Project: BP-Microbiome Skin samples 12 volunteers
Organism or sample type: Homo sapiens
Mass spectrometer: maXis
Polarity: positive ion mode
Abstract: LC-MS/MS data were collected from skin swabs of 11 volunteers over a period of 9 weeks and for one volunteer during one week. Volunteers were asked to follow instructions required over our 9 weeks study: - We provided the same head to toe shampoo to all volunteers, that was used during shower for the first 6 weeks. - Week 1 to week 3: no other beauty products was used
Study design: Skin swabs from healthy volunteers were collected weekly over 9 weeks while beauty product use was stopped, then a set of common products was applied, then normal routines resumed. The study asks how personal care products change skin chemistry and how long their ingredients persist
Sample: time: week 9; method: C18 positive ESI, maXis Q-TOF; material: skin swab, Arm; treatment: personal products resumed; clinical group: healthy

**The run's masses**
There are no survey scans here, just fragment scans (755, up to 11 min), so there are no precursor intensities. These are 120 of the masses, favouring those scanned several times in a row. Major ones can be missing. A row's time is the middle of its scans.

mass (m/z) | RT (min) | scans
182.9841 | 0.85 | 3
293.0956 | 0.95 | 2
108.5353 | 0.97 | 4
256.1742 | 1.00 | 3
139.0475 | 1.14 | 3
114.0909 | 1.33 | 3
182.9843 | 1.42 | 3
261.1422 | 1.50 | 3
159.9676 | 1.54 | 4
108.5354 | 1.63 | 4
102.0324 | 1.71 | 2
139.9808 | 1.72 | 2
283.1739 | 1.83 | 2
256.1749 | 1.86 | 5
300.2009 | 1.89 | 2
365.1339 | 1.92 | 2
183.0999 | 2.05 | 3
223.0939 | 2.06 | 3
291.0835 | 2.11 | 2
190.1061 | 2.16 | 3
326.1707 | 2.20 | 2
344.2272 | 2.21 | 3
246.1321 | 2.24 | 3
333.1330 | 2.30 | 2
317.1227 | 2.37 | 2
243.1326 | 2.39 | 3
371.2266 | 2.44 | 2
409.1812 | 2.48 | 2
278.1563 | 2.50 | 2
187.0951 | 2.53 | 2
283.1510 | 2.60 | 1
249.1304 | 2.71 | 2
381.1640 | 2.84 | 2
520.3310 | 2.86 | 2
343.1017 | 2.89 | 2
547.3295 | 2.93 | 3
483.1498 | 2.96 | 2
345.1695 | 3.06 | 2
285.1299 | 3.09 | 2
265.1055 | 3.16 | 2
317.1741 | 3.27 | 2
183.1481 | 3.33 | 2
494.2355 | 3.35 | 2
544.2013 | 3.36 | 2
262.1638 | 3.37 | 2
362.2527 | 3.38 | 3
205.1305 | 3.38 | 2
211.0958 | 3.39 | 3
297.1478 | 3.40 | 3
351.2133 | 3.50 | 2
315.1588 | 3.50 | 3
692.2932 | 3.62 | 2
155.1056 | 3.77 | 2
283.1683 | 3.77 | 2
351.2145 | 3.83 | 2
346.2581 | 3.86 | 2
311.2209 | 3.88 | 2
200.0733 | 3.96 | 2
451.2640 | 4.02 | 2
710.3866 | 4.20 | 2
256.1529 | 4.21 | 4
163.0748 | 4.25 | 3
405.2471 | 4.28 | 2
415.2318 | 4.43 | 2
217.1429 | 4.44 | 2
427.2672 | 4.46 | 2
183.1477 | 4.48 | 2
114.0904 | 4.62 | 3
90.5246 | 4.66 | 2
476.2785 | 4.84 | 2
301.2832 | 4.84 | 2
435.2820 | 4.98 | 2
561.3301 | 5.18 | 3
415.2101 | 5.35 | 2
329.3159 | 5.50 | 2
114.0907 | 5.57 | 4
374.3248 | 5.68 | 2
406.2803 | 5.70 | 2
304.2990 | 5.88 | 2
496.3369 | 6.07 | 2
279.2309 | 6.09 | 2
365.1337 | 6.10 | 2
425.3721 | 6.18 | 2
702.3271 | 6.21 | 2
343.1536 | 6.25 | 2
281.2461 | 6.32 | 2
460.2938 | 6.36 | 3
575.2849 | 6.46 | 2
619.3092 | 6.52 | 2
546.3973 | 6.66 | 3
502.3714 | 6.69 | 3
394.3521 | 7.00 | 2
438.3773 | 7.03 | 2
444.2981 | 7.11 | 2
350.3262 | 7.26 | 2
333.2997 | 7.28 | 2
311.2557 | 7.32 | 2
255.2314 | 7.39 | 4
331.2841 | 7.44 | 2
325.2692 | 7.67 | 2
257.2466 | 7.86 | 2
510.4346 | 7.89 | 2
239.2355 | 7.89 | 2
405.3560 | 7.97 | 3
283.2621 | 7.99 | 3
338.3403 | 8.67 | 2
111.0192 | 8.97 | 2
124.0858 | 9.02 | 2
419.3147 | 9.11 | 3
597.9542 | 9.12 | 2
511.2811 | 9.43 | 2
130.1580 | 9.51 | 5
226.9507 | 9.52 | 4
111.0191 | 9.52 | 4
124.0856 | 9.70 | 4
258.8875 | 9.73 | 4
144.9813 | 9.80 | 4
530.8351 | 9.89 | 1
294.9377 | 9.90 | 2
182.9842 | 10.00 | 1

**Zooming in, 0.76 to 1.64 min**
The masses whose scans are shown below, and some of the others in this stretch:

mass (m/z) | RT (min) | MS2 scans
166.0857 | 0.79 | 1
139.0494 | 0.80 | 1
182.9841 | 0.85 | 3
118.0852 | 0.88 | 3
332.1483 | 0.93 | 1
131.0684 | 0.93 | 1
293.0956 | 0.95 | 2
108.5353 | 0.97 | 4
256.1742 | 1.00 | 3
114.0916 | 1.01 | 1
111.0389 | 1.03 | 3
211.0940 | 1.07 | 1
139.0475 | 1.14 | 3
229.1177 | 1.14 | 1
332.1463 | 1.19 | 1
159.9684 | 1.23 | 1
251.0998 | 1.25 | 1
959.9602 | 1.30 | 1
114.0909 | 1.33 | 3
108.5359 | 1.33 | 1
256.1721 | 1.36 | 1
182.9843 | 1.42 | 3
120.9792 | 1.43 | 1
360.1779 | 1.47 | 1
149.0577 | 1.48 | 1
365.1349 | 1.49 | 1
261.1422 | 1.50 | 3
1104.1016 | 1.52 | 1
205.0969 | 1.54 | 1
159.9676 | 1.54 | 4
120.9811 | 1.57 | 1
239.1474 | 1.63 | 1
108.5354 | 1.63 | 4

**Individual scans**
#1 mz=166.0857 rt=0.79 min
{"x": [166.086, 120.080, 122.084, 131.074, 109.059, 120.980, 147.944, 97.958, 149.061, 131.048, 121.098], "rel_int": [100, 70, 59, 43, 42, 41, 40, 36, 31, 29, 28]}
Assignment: Likely formula C9H11NO2 ([M+H]+, ion C9H12NO2+).

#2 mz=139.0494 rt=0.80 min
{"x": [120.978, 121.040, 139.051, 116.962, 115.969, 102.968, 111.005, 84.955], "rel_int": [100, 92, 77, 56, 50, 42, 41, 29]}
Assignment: Tentative composition C6H7N2O2+. This scan alone may not settle the call.

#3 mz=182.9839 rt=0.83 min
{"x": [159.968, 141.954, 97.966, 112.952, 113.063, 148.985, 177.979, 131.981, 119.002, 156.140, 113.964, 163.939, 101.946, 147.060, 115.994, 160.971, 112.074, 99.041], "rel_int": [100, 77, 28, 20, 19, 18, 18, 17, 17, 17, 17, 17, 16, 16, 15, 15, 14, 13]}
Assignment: Reads as inorganic or metal-containing ion. This scan alone may not settle the call. Estimated probability 0.78.

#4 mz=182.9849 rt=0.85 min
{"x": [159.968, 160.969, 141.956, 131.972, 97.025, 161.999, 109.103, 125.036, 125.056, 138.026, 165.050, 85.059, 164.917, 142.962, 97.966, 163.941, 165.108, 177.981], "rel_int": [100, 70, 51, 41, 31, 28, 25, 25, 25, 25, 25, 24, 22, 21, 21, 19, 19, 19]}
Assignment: Reads as inorganic or metal-containing ion. This scan alone may not settle the call. Estimated probability 0.78.

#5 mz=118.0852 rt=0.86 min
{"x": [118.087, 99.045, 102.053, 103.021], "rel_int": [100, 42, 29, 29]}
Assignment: Tentative composition C5H12NO2+. This scan alone may not settle the call.

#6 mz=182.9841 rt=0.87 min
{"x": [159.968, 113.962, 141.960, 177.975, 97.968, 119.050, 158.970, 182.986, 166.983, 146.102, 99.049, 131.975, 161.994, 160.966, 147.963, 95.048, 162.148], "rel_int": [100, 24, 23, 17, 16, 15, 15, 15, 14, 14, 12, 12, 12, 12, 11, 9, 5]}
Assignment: Reads as inorganic or metal-containing ion. Estimated probability 0.80.

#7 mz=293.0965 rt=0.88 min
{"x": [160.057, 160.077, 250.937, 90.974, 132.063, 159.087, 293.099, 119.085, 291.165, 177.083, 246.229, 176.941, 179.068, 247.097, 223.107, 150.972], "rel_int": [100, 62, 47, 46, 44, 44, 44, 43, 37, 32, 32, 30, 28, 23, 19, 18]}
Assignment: Tentative composition C10H17N2O8+.

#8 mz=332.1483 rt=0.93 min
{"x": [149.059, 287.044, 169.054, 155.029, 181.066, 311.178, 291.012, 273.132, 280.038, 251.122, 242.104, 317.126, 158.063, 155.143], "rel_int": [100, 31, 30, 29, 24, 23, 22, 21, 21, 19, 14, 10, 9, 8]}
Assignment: Tentative composition C18H22NO5+. This scan alone may not settle the call.

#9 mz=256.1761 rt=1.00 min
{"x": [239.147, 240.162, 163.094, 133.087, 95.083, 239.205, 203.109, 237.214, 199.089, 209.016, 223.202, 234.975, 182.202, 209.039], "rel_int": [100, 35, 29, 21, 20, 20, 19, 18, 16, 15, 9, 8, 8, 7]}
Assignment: Tentative composition C10H26NO6+. This scan alone may not settle the call. Some main peaks are unassigned, so the spectrum may be mixed.

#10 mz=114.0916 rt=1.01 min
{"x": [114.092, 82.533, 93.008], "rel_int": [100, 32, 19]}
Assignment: Tentative composition C6H12NO+. This scan alone may not settle the call.

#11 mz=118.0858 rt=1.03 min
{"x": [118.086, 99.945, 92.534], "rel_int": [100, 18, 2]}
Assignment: Tentative composition C5H12NO2+. This scan alone may not settle the call.

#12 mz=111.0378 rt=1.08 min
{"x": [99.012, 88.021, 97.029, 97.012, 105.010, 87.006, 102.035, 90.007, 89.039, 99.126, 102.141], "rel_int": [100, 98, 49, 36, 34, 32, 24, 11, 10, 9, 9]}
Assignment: No confident formula. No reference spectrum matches.

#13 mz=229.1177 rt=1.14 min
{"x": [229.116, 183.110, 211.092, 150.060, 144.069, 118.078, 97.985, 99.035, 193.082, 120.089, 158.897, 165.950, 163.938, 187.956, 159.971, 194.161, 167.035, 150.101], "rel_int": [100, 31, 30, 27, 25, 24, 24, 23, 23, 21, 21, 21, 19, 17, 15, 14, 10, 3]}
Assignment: The ion is C10H17N2O4+. This scan alone may not settle the call. Some main peaks are unassigned, so the spectrum may be mixed.

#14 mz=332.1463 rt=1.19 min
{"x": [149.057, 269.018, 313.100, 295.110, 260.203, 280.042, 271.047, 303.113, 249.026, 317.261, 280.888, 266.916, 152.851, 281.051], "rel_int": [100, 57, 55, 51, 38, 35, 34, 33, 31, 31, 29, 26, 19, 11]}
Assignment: Tentative composition C18H22NO5+. This scan alone may not settle the call. Some main peaks are unassigned, so the spectrum may be mixed.

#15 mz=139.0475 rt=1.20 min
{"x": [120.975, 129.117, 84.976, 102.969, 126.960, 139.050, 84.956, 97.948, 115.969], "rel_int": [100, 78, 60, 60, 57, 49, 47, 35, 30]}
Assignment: Reads as inorganic or metal-containing ion. This scan alone may not settle the call. Estimated probability 0.54.

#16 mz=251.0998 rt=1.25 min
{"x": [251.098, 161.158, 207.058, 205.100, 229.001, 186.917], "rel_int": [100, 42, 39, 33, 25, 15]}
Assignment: The ion is C10H16N2NaO4+. Another ion of the same compound would help confirm this.

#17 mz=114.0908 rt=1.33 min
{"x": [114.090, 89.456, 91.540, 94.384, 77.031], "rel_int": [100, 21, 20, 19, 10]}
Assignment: Tentative composition C6H12NO+. This scan alone may not settle the call.

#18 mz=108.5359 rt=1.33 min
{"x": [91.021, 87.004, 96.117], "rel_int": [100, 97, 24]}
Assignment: Reads as inorganic or metal-containing ion. This scan alone may not settle the call. Estimated probability 0.57.

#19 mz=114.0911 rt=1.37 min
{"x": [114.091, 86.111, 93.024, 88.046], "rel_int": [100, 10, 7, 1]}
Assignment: Tentative composition C6H12NO+.

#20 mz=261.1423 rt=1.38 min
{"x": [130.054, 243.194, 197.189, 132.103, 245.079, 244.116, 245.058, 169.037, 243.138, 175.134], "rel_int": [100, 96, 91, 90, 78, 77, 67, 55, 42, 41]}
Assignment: The ion is C11H21N2O5+. This scan alone may not settle the call.

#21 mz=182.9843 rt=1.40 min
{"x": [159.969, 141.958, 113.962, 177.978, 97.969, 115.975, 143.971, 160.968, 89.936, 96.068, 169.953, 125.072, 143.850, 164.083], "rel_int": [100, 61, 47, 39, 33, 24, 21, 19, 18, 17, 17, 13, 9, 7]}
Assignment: Reads as inorganic or metal-containing ion. Estimated probability 0.80.

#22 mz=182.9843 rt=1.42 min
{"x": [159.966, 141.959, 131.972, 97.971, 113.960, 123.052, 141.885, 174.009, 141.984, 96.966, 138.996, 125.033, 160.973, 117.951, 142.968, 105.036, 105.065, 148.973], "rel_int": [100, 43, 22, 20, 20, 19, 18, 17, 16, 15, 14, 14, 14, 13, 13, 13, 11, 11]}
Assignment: Reads as inorganic or metal-containing ion. This scan alone may not settle the call. Estimated probability 0.78.

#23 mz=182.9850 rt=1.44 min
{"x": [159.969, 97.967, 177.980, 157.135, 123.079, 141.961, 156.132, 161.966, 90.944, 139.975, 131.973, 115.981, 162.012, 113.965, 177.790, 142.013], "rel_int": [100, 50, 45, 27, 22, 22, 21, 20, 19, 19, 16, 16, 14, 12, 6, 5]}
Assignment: Reads as inorganic or metal-containing ion. Estimated probability 0.80.

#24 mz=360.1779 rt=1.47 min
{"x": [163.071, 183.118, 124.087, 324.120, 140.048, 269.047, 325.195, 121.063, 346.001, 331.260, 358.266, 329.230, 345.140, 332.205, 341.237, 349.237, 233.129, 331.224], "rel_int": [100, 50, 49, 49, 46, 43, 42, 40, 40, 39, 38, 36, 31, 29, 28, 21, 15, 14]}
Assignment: Tentative composition C20H26NO5+. This scan alone may not settle the call. Some main peaks are unassigned, so the spectrum may be mixed.

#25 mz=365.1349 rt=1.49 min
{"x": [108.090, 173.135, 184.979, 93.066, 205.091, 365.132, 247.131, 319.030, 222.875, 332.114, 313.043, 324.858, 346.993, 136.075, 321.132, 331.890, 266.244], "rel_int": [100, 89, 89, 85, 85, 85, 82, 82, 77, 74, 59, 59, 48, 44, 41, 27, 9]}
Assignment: Tentative composition C20H22NaO5+. Another ion of the same compound would help confirm this. Some main peaks are unassigned, so the spectrum may be mixed.

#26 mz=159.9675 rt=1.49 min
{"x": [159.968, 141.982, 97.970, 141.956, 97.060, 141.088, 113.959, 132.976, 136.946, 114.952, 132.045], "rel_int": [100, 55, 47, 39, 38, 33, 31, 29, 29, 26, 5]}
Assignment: Reads as inorganic or metal-containing ion. This scan alone may not settle the call. Estimated probability 0.74.

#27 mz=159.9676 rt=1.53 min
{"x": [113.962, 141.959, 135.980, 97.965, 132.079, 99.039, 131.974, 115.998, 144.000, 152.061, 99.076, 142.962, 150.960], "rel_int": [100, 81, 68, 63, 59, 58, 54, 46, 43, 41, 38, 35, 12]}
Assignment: Reads as inorganic or metal-containing ion. This scan alone may not settle the call. Estimated probability 0.74.

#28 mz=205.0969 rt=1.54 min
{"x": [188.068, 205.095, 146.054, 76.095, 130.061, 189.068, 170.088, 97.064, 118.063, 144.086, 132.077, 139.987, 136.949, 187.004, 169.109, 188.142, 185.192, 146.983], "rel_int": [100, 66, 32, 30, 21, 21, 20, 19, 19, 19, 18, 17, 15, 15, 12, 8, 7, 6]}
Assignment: Tentative composition C11H13N2O2+. Some main peaks are unassigned, so the spectrum may be mixed.

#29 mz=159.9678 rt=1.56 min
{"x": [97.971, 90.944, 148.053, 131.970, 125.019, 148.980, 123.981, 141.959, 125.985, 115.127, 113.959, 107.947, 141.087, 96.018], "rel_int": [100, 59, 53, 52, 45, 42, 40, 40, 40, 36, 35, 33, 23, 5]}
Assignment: Reads as inorganic or metal-containing ion. This scan alone may not settle the call. Estimated probability 0.71.

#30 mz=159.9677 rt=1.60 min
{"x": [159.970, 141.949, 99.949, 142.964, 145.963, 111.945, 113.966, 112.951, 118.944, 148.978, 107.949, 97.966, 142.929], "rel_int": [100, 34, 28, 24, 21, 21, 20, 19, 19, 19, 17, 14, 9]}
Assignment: Reads as inorganic or metal-containing ion. This scan alone may not settle the call. Estimated probability 0.67.

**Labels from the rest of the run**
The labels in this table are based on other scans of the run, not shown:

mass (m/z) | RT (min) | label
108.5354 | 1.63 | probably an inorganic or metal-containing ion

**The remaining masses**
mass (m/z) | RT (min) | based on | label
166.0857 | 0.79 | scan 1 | probably C9H11NO2 [M+H]+
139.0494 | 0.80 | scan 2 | tentatively C6H7N2O2+
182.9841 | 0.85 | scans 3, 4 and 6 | probably an inorganic or metal-containing ion
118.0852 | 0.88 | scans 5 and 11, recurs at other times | tentatively C5H12NO2+ (perhaps background, or a peak's tail)
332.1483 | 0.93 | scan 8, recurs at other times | tentatively C18H22NO5+ (perhaps background, or a peak's tail)
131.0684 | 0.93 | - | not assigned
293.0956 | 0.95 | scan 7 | tentatively C10H17N2O8+
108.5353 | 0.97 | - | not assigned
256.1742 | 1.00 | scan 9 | tentatively C10H26NO6+ (the spectrum may be mixed)
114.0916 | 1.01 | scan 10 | tentatively C6H12NO+
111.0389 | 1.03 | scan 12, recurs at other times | not assigned (perhaps background, or a peak's tail)
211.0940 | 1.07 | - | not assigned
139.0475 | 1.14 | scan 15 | probably an inorganic or metal-containing ion
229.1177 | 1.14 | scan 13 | probably C10H17N2O4+ (the spectrum may be mixed)
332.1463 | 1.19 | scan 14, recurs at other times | tentatively C18H22NO5+ (the spectrum may be mixed) (perhaps background, or a peak's tail)
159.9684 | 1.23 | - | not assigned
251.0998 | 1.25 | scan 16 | probably C10H16N2NaO4+
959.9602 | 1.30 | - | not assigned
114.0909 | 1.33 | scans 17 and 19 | tentatively C6H12NO+
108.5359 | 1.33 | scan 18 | probably an inorganic or metal-containing ion
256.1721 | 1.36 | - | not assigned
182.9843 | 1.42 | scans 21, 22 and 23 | probably an inorganic or metal-containing ion
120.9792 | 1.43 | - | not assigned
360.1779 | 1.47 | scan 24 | tentatively C20H26NO5+ (the spectrum may be mixed)
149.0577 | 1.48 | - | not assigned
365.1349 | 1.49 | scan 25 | tentatively C20H22NaO5+ (the spectrum may be mixed)
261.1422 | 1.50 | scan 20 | probably C11H21N2O5+
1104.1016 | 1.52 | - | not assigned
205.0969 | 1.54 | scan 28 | tentatively C11H13N2O2+ (the spectrum may be mixed)
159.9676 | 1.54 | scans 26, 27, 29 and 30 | probably an inorganic or metal-containing ion
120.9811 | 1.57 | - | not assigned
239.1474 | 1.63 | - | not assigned